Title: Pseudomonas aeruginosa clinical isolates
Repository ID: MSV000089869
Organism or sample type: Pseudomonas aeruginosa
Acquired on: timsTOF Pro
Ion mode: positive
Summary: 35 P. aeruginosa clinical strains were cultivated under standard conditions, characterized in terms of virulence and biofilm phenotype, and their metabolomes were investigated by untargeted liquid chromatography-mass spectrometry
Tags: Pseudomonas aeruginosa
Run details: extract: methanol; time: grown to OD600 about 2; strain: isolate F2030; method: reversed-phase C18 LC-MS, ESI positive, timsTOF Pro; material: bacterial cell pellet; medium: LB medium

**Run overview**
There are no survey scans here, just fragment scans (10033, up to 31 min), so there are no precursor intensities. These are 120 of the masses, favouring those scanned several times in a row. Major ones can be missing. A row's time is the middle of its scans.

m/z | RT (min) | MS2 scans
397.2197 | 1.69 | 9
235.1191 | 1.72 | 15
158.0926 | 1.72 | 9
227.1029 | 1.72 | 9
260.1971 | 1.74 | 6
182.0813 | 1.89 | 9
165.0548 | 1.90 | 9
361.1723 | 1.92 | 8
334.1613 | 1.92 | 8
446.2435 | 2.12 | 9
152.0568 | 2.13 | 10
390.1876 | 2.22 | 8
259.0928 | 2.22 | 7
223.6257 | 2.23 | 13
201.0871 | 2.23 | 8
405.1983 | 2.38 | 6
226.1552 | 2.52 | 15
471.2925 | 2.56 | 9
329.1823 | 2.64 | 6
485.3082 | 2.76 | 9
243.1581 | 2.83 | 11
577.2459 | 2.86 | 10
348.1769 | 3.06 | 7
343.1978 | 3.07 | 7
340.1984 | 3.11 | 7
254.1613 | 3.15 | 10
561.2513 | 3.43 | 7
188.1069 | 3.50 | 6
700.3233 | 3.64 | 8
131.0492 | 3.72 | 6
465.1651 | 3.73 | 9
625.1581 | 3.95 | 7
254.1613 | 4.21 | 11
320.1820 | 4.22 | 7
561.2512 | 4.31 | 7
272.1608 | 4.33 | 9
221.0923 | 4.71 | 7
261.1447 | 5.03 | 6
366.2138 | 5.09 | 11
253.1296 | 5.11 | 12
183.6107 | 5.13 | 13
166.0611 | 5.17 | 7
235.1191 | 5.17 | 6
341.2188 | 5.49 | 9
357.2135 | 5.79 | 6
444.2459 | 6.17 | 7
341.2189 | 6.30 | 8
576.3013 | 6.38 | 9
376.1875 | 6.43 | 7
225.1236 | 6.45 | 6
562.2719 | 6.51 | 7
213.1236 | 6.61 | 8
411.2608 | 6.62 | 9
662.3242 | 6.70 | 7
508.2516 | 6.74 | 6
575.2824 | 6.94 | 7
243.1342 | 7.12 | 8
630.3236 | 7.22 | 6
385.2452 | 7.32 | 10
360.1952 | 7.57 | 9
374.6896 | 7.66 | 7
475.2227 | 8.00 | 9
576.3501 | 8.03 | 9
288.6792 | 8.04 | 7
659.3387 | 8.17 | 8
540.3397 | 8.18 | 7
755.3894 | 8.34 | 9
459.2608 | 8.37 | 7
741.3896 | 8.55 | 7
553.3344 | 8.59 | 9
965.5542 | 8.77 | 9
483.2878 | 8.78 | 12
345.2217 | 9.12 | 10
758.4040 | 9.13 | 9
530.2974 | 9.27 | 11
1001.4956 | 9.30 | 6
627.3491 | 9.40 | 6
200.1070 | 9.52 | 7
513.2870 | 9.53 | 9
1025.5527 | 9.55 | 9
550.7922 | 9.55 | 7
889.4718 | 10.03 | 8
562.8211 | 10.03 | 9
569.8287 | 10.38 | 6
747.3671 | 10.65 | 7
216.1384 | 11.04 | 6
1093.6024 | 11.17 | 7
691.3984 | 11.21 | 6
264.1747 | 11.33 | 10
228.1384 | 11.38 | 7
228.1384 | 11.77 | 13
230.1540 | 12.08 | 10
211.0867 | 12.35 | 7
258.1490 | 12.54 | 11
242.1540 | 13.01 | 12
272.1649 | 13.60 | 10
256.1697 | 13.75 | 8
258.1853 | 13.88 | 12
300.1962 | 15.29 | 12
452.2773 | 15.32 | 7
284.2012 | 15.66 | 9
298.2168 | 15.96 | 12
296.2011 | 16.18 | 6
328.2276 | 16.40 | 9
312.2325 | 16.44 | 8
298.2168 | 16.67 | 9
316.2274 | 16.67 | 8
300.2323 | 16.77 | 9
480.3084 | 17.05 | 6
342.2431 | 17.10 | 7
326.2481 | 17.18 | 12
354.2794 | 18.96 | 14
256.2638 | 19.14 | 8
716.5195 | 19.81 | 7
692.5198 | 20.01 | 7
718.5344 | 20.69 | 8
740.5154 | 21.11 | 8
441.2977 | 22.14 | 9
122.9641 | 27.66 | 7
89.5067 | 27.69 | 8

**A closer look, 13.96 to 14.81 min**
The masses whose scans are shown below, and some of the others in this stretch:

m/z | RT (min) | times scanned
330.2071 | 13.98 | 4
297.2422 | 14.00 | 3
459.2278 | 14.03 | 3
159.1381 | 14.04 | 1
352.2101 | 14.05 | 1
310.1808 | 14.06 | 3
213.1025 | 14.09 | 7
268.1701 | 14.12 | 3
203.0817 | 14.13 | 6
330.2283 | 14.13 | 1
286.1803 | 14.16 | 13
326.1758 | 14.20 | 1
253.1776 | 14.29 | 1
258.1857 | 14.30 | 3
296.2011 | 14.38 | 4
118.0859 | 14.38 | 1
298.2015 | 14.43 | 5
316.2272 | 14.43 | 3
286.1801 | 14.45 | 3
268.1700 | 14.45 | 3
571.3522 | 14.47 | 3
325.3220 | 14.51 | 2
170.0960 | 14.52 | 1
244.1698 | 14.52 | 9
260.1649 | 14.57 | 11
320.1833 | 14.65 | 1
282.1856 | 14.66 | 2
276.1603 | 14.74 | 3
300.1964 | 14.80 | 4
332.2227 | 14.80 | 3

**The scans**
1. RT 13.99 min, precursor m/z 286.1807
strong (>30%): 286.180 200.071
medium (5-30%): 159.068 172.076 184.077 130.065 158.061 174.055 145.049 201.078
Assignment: Tentatively 1-hydroxy-2-(non-1-en-1-yl)quinolin-4-one, CCCCCCCC=Cc1cc(=O)c2ccccc2n1O (C18H23NO2, [M+H]+).
Fragment ions: m/z 286.180 precursor | m/z 201.078 C12H11NO2+• | m/z 200.071 C12H10NO2+ (loss of C6H14) | m/z 184.077 C12H10NO+ | m/z 174.055 C10H8NO2+ | m/z 172.076 C11H10NO+ | m/z 159.068 C10H9NO+• | m/z 158.061 C10H8NO+ | m/z 130.065 C9H8N+
Structure candidates for C18H23NO2 [M+H]+, most likely first: 1-hydroxy-2-(non-1-en-1-yl)quinolin-4-one, CCCCCCCC=Cc1cc(=O)c2ccccc2n1O, p=55% | CCCCCC=CCc1c(C)c(O)c2ccccc2[n+]1[O-], p=8% | not listed, p=37%

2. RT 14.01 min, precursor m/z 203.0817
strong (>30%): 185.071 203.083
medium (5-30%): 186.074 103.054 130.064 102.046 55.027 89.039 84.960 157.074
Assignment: Tentatively Vasicinone, O=c1c2ccccc2nc2n1CCC2O (C11H10N2O2, [M+H]+). A better scan would help confirm this.
Fragment ions: m/z 203.083 precursor | m/z 185.071 C11H9N2O+ (loss of H2O) | m/z 130.064 C9H8N+ (loss of C2H3NO2) | m/z 103.054 C8H7+ | m/z 89.039 C7H5+
Structure candidates for C11H10N2O2 [M+H]+, most likely first: Vasicinone, O=c1c2ccccc2nc2n1CCC2O, p=54% | not listed, p=46%

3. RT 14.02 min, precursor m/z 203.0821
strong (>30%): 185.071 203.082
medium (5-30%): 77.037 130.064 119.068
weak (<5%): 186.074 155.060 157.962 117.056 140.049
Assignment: [M+H]+ of C11H10N2O2, probably Vasicinone, O=c1c2ccccc2nc2n1CCC2O. Class: Diazanaphthalenes. A better scan would help confirm this.
Fragment ions: m/z 203.082 precursor | m/z 185.071 C11H9N2O+ (loss of H2O) | m/z 155.060 C10H7N2+ (loss of CH4O2)
Structure candidates for C11H10N2O2 [M+H]+, most likely first: Vasicinone, O=c1c2ccccc2nc2n1CCC2O, p=83% | not listed, p=17%

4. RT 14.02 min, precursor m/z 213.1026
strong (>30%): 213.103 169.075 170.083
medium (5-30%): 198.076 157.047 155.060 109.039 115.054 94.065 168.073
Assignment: Likely formula C13H12N2O ([M+H]+, ion C13H13N2O+). A better scan would help confirm this.
Fragment ions: m/z 213.103 precursor | m/z 170.083 C11H10N2+• | m/z 169.075 C11H9N2+ (loss of C2H4O) | m/z 155.060 C10H7N2+ (loss of C3H6O) | m/z 115.054 C9H7+ (loss of C4H6N2O) | m/z 109.039 C5H5N2O+ | m/z 94.065 C6H8N+
Structure candidates for C13H12N2O [M+H]+, most likely first: Harmine, COc1ccc2c(c1)[nH]c1c(C)nccc12, p=39% | 6-Methoxyharman, COc1ccc2[nH]c3c(C)nccc3c2c1, p=9% | not listed, p=52%

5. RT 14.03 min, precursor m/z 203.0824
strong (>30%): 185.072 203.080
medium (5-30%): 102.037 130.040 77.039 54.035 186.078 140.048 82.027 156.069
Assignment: [M+H]+ of C11H10N2O2, probably Vasicinone, O=c1c2ccccc2nc2n1CCC2O. A better scan would help confirm this.
Fragment ions: m/z 203.080 precursor | m/z 185.072 C11H9N2O+ (loss of H2O) | m/z 130.040 C9H6O+• | m/z 77.039 C6H5+ phenyl | m/z 54.035 C3H4N+
Structure candidates for C11H10N2O2 [M+H]+, most likely first: Vasicinone, O=c1c2ccccc2nc2n1CCC2O, p=74% | not listed, p=26%

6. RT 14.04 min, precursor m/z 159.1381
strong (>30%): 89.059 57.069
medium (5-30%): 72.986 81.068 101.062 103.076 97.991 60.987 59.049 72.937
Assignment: Likely formula C9H18O2 ([M+H]+, ion C9H19O2+).
Fragment ions: m/z 103.076 C5H11O2+ (loss of C4H8) | m/z 59.049 C3H7O+ | m/z 57.069 C4H9+
Structure candidates for C9H18O2 [M+H]+, most likely first: Methyl n-octanoate, CCCCCCCC(=O)OC, p=21% | Perlargonic acid, CCCCCCCCC(=O)O, p=6% | 7-methyloctanoic acid, CC(C)CCCCCC(=O)O, p=5% | not listed, p=68%

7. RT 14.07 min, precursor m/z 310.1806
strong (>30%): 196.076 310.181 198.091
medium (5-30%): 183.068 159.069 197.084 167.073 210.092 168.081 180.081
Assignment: Composition C20H24NO2+; not identified further.
Fragment ions: m/z 310.181 precursor | m/z 210.092 C14H12NO+ | m/z 198.091 C13H12NO+ | m/z 197.084 C13H11NO+• | m/z 196.076 C13H10NO+ | m/z 183.068 C12H9NO+• | m/z 180.081 C13H10N+ | m/z 168.081 C12H10N+ | m/z 167.073 C12H9N+• | m/z 159.069 C10H9NO+•

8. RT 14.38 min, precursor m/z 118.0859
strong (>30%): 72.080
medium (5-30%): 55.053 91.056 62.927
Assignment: Composition C5H12NO2+; not identified further. Class: Carboxylic acids and derivatives.
Fragment ions: m/z 72.080 C4H10N+ (loss of CH2O2)

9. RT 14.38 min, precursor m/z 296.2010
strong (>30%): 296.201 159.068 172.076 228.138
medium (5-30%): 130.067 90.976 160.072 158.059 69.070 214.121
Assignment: Composition C20H26NO+; not identified further. Class: Quinolines and derivatives.
Fragment ions: m/z 296.201 precursor | m/z 228.138 C15H18NO+ (loss of C5H8) | m/z 172.076 C11H10NO+ | m/z 159.068 C10H9NO+• | m/z 158.059 C10H8NO+ | m/z 69.070 C5H9+

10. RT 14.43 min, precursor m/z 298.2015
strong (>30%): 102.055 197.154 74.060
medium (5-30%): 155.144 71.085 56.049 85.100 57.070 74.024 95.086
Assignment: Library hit: 3-oxo-C12 homoserine lactone; C16H27NO4; [M+H]+; CCCCCCCCCC(=O)CC(=O)NC1CCOC1=O.
Fragment ions: m/z 197.154 C12H21O2+ (*C(=O)CC(=O)CCCCCCCCC) | m/z 155.144 C10H19O+ (*C(=O)CCCCCCCCC) | m/z 102.055 C4H8NO2+ (*NC1CCOC1=O) | m/z 95.086 C7H11+ | m/z 85.100 C6H13+ (*CCCCCC) | m/z 74.060 C3H8NO+ | m/z 74.024 C2H4NO2+ | m/z 71.085 C5H11+ (*CCCCC) | m/z 57.070 C4H9+ (*CCCC) | m/z 56.049 C3H6N+

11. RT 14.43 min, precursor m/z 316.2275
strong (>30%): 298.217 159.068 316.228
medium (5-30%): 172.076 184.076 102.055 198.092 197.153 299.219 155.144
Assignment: Likely formula C20H29NO2 ([M+H]+, ion C20H30NO2+).
Fragment ions: m/z 316.228 precursor | m/z 298.217 C20H28NO+ (loss of H2O) | m/z 197.153 C12H21O2+ | m/z 172.076 C11H10NO+ | m/z 159.068 C10H9NO+• | m/z 155.144 C10H19O+ | m/z 102.055 C4H8NO2+
Structure candidates for C20H29NO2 [M+H]+, most likely first: CCCCCCCCC(O)CCc1cc(=O)c2ccccc2[nH]1 (in silico), p=4% | 1-oxido-2-undecyl-1H-quinolin-1-ium-4-one, CCCCCCCCCCCC1=CC(=O)c2ccccc2[NH+]1[O-], p=3% | CCCCCCCCCC(O)Cc1cc(=O)c2ccccc2[nH]1 (in silico), p=3% | not listed, p=90%

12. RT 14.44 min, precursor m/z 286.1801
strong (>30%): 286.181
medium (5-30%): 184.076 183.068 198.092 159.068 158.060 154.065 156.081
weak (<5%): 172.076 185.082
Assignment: [M+H]+ of C18H23NO2; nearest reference CCCCCC=CCc1c(C)c(O)c2ccccc2[n+]1[O-], or a close isomer.
Fragment ions: m/z 286.181 precursor | m/z 198.092 C13H12NO+ (loss of C5H12O) | m/z 184.076 C12H10NO+ | m/z 183.068 C12H9NO+• | m/z 172.076 C11H10NO+ | m/z 159.068 C10H9NO+• | m/z 158.060 C10H8NO+ | m/z 156.081 C11H10N+

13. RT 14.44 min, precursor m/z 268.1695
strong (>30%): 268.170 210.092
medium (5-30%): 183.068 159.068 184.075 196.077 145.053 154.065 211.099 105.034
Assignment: C18H22NO+ fits the precursor's mass; [M+H]+ of C18H21NO. Structure not assigned.
Fragment ions: m/z 268.170 precursor | m/z 211.099 C14H13NO+• | m/z 210.092 C14H12NO+ (loss of C4H10) | m/z 196.077 C13H10NO+ (loss of C5H12) | m/z 183.068 C12H9NO+• | m/z 159.068 C10H9NO+• | m/z 154.065 C11H8N+ | m/z 145.053 C9H7NO+• | m/z 105.034 C7H5O+

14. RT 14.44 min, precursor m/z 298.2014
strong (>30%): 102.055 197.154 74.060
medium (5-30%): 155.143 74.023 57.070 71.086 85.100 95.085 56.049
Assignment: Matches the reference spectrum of 3-oxo-C12 homoserine lactone. Formula C16H27NO4, ion [M+H]+, structure CCCCCCCCCC(=O)CC(=O)NC1CCOC1=O. Belongs to Organic acids and derivatives / Carboxylic acids and derivatives.
Fragment ions: m/z 197.154 C12H21O2+ (*C(=O)CC(=O)CCCCCCCCC) | m/z 155.143 C10H19O+ (*C(=O)CCCCCCCCC) | m/z 102.055 C4H8NO2+ (*NC1CCOC1=O) | m/z 95.085 C7H11+ | m/z 74.060 C3H8NO+ | m/z 71.086 C5H11+ (*CCCCC) | m/z 57.070 C4H9+ (*CCCC) | m/z 56.049 C3H6N+

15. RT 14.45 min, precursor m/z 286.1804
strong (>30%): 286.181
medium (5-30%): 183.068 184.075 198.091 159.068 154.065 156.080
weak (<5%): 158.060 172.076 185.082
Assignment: [M+H]+ of C18H23NO2; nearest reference CCCCCC=CCc1c(C)c(O)c2ccccc2[n+]1[O-], or a close isomer.
Fragment ions: m/z 286.181 precursor | m/z 198.091 C13H12NO+ (loss of C5H12O) | m/z 184.075 C12H10NO+ | m/z 183.068 C12H9NO+• | m/z 172.076 C11H10NO+ | m/z 159.068 C10H9NO+• | m/z 158.060 C10H8NO+ | m/z 156.080 C11H10N+

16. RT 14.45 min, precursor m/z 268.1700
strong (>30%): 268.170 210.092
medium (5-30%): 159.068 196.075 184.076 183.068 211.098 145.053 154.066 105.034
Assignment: Formula only (level 4): C18H21NO, [M+H]+.
Fragment ions: m/z 268.170 precursor | m/z 210.092 C14H12NO+ (loss of C4H10) | m/z 196.075 C13H10NO+ (loss of C5H12) | m/z 184.076 C12H10NO+ (loss of C6H12) | m/z 183.068 C12H9NO+• | m/z 159.068 C10H9NO+• | m/z 154.066 C11H8N+ | m/z 145.053 C9H7NO+• | m/z 105.034 C7H5O+

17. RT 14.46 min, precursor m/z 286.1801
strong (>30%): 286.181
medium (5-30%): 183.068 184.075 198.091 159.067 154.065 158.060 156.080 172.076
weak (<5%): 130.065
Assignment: [M+H]+ of C18H23NO2; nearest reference C(=CCc1c(C)c(O)c2ccccc2[n+]1[O-])CCCCC, or a close isomer.
Fragment ions: m/z 286.181 precursor | m/z 198.091 C13H12NO+ (loss of C5H12O) | m/z 184.075 C12H10NO+ | m/z 183.068 C12H9NO+• | m/z 172.076 C11H10NO+ | m/z 159.067 C10H9NO+• | m/z 158.060 C10H8NO+ | m/z 156.080 C11H10N+ | m/z 130.065 C9H8N+

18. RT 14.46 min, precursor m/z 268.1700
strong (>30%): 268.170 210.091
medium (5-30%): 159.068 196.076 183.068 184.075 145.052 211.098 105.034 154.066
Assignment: Likely formula C18H21NO ([M+H]+, ion C18H22NO+).
Fragment ions: m/z 268.170 precursor | m/z 211.098 C14H13NO+• | m/z 210.091 C14H12NO+ (loss of C4H10) | m/z 196.076 C13H10NO+ (loss of C5H12) | m/z 184.075 C12H10NO+ (loss of C6H12) | m/z 183.068 C12H9NO+• | m/z 159.068 C10H9NO+• | m/z 154.066 C11H8N+ | m/z 145.052 C9H7NO+• | m/z 105.034 C7H5O+
Structure candidates for C18H21NO [M+H]+, most likely first: CCCCCC=CC=Cc1cc(=O)c2ccccc2[nH]1 (in silico), p=11% | CCCCC=C1CC1c1[nH]c2ccccc2c(=O)c1C, p=5% | not listed, p=84%

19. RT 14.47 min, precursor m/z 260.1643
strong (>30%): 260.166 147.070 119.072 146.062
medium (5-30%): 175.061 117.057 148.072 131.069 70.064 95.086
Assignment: Likely formula C16H21NO2 ([M+H]+, ion C16H22NO2+).

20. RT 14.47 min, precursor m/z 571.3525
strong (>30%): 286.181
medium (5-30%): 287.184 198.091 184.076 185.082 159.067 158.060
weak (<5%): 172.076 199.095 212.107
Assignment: Likely formula C18H23NO2 ([2M+H]+, ion C36H47N2O4+). This ion alone may not settle the call.
Fragment ions: m/z 286.181 C18H24NO2+ | m/z 198.091 C13H12NO+ | m/z 184.076 C12H10NO+ | m/z 172.076 C11H10NO+ | m/z 158.060 C10H8NO+

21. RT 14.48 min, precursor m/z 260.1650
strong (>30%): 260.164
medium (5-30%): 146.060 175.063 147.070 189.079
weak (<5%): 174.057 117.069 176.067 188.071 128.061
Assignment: Tentatively 2-heptyl-3-hydroxy-4(1H)-Quinolone, CCCCCCCc1nc2ccccc2c(O)c1O or a related isomer (C16H21NO2, [M+H]+). Class: Quinolines and derivatives.
Fragment ions: m/z 260.164 precursor | m/z 189.079 C11H11NO2+• | m/z 188.071 C11H10NO2+ (loss of C5H12) | m/z 175.063 C10H9NO2+• | m/z 146.060 C9H8NO+
Structure candidates for C16H21NO2 [M+H]+, most likely first: 2-heptyl-3-hydroxy-4(1H)-Quinolone, CCCCCCCc1nc2ccccc2c(O)c1O, p=34% | not listed, p=66%

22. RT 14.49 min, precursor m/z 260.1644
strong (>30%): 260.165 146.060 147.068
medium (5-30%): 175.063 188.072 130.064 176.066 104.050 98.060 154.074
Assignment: Tentatively 2-heptyl-3-hydroxy-4(1H)-Quinolone, CCCCCCCc1nc2ccccc2c(O)c1O or a related isomer (C16H21NO2, [M+H]+). A better scan would help confirm this.
Fragment ions: m/z 260.165 precursor | m/z 175.063 C10H9NO2+• | m/z 147.068 C9H9NO+• | m/z 146.060 C9H8NO+ | m/z 104.050 C7H6N+ | m/z 98.060 C5H8NO+
Structure candidates for C16H21NO2 [M+H]+, most likely first: 2-heptyl-3-hydroxy-4(1H)-Quinolone, CCCCCCCc1nc2ccccc2c(O)c1O, p=30% | not listed, p=70%

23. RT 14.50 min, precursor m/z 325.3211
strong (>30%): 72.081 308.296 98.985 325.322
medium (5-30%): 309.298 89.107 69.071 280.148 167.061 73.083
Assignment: Likely formula C20H40N2O ([M+H]+, ion C20H41N2O+).
Fragment ions: m/z 325.322 precursor | m/z 308.296 C20H38NO+ (loss of NH3) | m/z 89.107 C4H13N2+ | m/z 72.081 C4H10N+ | m/z 69.071 C5H9+

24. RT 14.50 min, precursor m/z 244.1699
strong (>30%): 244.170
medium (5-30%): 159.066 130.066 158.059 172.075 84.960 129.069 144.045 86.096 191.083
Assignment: Composition C16H22NO+; not identified further.

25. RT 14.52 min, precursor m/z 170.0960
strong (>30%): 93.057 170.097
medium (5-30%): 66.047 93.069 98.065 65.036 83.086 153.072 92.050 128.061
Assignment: Composition C12H12N+; not identified further. Class: Benzene and substituted derivatives.
Fragment ions: m/z 170.097 precursor | m/z 93.057 C6H7N+• | m/z 92.050 C6H6N+ (loss of C6H6)

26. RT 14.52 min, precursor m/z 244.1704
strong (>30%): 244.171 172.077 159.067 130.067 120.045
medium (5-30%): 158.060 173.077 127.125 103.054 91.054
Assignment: Composition C16H22NO+; not identified further. A better scan would help confirm this.

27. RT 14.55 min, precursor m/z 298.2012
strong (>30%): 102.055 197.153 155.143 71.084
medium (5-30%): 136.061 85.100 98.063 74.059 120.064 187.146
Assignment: Composition C16H28NO4+; not identified further. A better scan would help confirm this.

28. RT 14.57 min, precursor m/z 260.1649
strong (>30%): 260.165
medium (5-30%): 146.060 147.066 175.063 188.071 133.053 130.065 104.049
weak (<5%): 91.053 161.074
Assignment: Tentatively 2-heptyl-3-hydroxy-4(1H)-Quinolone, CCCCCCCc1nc2ccccc2c(O)c1O (C16H21NO2, [M+H]+).
Fragment ions: m/z 260.165 precursor | m/z 188.071 C11H10NO2+ (loss of C5H12) | m/z 175.063 C10H9NO2+• | m/z 146.060 C9H8NO+ | m/z 133.053 C8H7NO+• | m/z 130.065 C9H8N+ | m/z 104.049 C7H6N+ | m/z 91.053 C7H7+
Structure candidates for C16H21NO2 [M+H]+, most likely first: 2-heptyl-3-hydroxy-4(1H)-Quinolone, CCCCCCCc1nc2ccccc2c(O)c1O, p=68% | not listed, p=32%

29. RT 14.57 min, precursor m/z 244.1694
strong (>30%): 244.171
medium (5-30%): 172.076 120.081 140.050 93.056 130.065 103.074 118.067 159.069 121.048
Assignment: Tentatively HHQ, CCCCCCCc1cc(=O)c2ccccc2[nH]1 or a related isomer (C16H21NO, [M+H]+).

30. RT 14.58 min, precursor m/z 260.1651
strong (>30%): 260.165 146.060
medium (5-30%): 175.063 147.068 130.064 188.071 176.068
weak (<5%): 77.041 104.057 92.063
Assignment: Likely formula C16H21NO2 ([M+H]+, ion C16H22NO2+). A better scan would help confirm this.
Fragment ions: m/z 260.165 precursor | m/z 188.071 C11H10NO2+ (loss of C5H12) | m/z 175.063 C10H9NO2+• | m/z 147.068 C9H9NO+• | m/z 146.060 C9H8NO+
Structure candidates for C16H21NO2 [M+H]+, most likely first: 2-heptyl-3-hydroxy-4(1H)-Quinolone, CCCCCCCc1nc2ccccc2c(O)c1O, p=34% | not listed, p=66%

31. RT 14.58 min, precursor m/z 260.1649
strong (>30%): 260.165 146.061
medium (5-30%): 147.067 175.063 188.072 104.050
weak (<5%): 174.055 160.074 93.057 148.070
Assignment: Tentatively 2-heptyl-3-hydroxy-4(1H)-Quinolone, CCCCCCCc1nc2ccccc2c(O)c1O (C16H21NO2, [M+H]+).
Fragment ions: m/z 260.165 precursor | m/z 175.063 C10H9NO2+• | m/z 174.055 C10H8NO2+ (loss of C6H14) | m/z 147.067 C9H9NO+• | m/z 146.061 C9H8NO+ | m/z 104.050 C7H6N+
Structure candidates for C16H21NO2 [M+H]+, most likely first: 2-heptyl-3-hydroxy-4(1H)-Quinolone, CCCCCCCc1nc2ccccc2c(O)c1O, p=67% | not listed, p=33%

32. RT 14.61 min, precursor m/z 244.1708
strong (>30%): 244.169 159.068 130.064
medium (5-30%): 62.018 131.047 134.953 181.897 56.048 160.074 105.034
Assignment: Best ion formula, uncertain: C16H22NO+. A better scan would help confirm this.

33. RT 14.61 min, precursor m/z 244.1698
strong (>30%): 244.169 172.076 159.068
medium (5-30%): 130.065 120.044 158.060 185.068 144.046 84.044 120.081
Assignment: Likely formula C16H21NO ([M+H]+, ion C16H22NO+). A better scan would help confirm this.
Fragment ions: m/z 244.169 precursor | m/z 172.076 C11H10NO+ (loss of C5H12) | m/z 159.068 C10H9NO+• | m/z 158.060 C10H8NO+ (loss of C6H14) | m/z 130.065 C9H8N+ | m/z 120.081 C8H10N+ | m/z 120.044 C7H6NO+ | m/z 84.044 C4H6NO+
Structure candidates for C16H21NO [M+H]+, most likely first: HHQ, CCCCCCCc1cc(=O)c2ccccc2[nH]1, p=13% | not listed, p=87%

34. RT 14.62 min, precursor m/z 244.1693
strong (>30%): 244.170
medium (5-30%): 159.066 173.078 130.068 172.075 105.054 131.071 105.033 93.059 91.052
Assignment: Likely formula C16H21NO ([M+H]+, ion C16H22NO+).

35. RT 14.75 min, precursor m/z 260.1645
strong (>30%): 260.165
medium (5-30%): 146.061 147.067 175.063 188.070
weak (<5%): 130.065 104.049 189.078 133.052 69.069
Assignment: C16H21NO2, [M+H]+: 2-heptyl-3-hydroxy-4(1H)-Quinolone or an isomer (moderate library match). c1ccc2c(=O)c(O)c(CCCCCCC)[nH]c2c1. Belongs to Quinolines and derivatives.
Fragment ions: m/z 260.165 precursor | m/z 188.070 C11H10NO2+ (loss of C5H12) | m/z 175.063 C10H9NO2+• | m/z 147.067 C9H9NO+• | m/z 146.061 C9H8NO+ | m/z 130.065 C9H8N+ | m/z 104.049 C7H6N+

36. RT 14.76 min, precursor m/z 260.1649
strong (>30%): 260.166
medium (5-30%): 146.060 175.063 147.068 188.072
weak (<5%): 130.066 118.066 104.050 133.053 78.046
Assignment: C16H21NO2, [M+H]+: 2-heptyl-3-hydroxy-4(1H)-Quinolone or an isomer (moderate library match). CCCCCCCc1[nH]c2ccccc2c(=O)c1O. Class: Organoheterocyclic compounds / Quinolines and derivatives.
Fragment ions: m/z 260.166 precursor | m/z 175.063 C10H9NO2+• | m/z 147.068 C9H9NO+• | m/z 146.060 C9H8NO+ | m/z 118.066 C8H8N+ | m/z 104.050 C7H6N+

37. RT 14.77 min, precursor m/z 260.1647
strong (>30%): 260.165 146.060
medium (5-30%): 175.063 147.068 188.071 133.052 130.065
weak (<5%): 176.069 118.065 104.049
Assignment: Formula C16H21NO2, ion [M+H]+. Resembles 2-heptyl-3-hydroxy-4(1H)-Quinolone (CCCCCCCc1[nH]c2ccccc2c(=O)c1O) but not peak for peak; possibly an isomer. Belongs to Quinolines and derivatives.
Fragment ions: m/z 260.165 precursor | m/z 188.071 C11H10NO2+ (loss of C5H12) | m/z 175.063 C10H9NO2+• | m/z 147.068 C9H9NO+• | m/z 146.060 C9H8NO+ | m/z 133.052 C8H7NO+• | m/z 130.065 C9H8N+ | m/z 118.065 C8H8N+ | m/z 104.049 C7H6N+

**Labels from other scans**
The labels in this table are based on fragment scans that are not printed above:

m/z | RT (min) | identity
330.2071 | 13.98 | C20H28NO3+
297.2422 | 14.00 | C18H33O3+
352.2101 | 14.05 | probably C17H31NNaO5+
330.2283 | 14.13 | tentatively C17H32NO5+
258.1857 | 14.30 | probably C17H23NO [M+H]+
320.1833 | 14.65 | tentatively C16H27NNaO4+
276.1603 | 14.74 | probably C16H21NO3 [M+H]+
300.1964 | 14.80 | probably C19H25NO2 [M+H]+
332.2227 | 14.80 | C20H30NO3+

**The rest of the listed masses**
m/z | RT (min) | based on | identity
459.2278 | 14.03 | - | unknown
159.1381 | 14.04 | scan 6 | probably C9H18O2 [M+H]+
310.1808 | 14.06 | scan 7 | C20H24NO2+
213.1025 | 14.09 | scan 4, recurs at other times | probably C13H12N2O [M+H]+ (perhaps background, or a peak's tail)
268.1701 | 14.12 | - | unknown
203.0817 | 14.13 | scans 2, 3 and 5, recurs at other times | likely Vasicinone, C11H10N2O2 [M+H]+ (perhaps background, or a peak's tail)
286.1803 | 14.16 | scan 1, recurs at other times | tentatively 1-hydroxy-2-(non-1-en-1-yl)quinolin-4-one, C18H23NO2 [M+H]+ (perhaps background, or a peak's tail)
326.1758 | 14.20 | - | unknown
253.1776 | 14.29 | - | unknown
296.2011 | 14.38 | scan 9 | C20H26NO+
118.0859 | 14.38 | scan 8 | C5H12NO2+
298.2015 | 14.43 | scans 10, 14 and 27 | putatively 3-oxo-C12 homoserine lactone, C16H27NO4 [M+H]+
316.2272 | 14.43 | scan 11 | probably C20H29NO2 [M+H]+
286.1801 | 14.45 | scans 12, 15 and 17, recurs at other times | tentatively CCCCCC=CCc1c(C)c(O)c2ccccc2[n+]1[O-] or an isomer, C18H23NO2 [M+H]+ (perhaps background, or a peak's tail)
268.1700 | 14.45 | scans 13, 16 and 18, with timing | probably [M+H-H2O]+ of the molecule that gives 571.3522 (C18H23NO2)
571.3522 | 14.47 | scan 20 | probably C18H23NO2 [2M+H]+
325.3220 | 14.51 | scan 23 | probably C20H40N2O [M+H]+
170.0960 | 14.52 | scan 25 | C12H12N+
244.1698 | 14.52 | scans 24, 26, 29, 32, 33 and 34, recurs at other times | tentatively HHQ or an isomer, C16H21NO [M+H]+ (perhaps background, or a peak's tail)
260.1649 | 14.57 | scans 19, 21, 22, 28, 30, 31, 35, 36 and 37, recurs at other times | tentatively 2-heptyl-3-hydroxy-4(1H)-Quinolone or an isomer, C16H21NO2 [M+H]+ (perhaps background, or a peak's tail)
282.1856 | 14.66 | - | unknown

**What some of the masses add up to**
- At 14.47 min, 2 masses probably come from one molecule, C18H23NO2: 571.3522 [2M+H]+ and 268.1700 [M+H-H2O]+.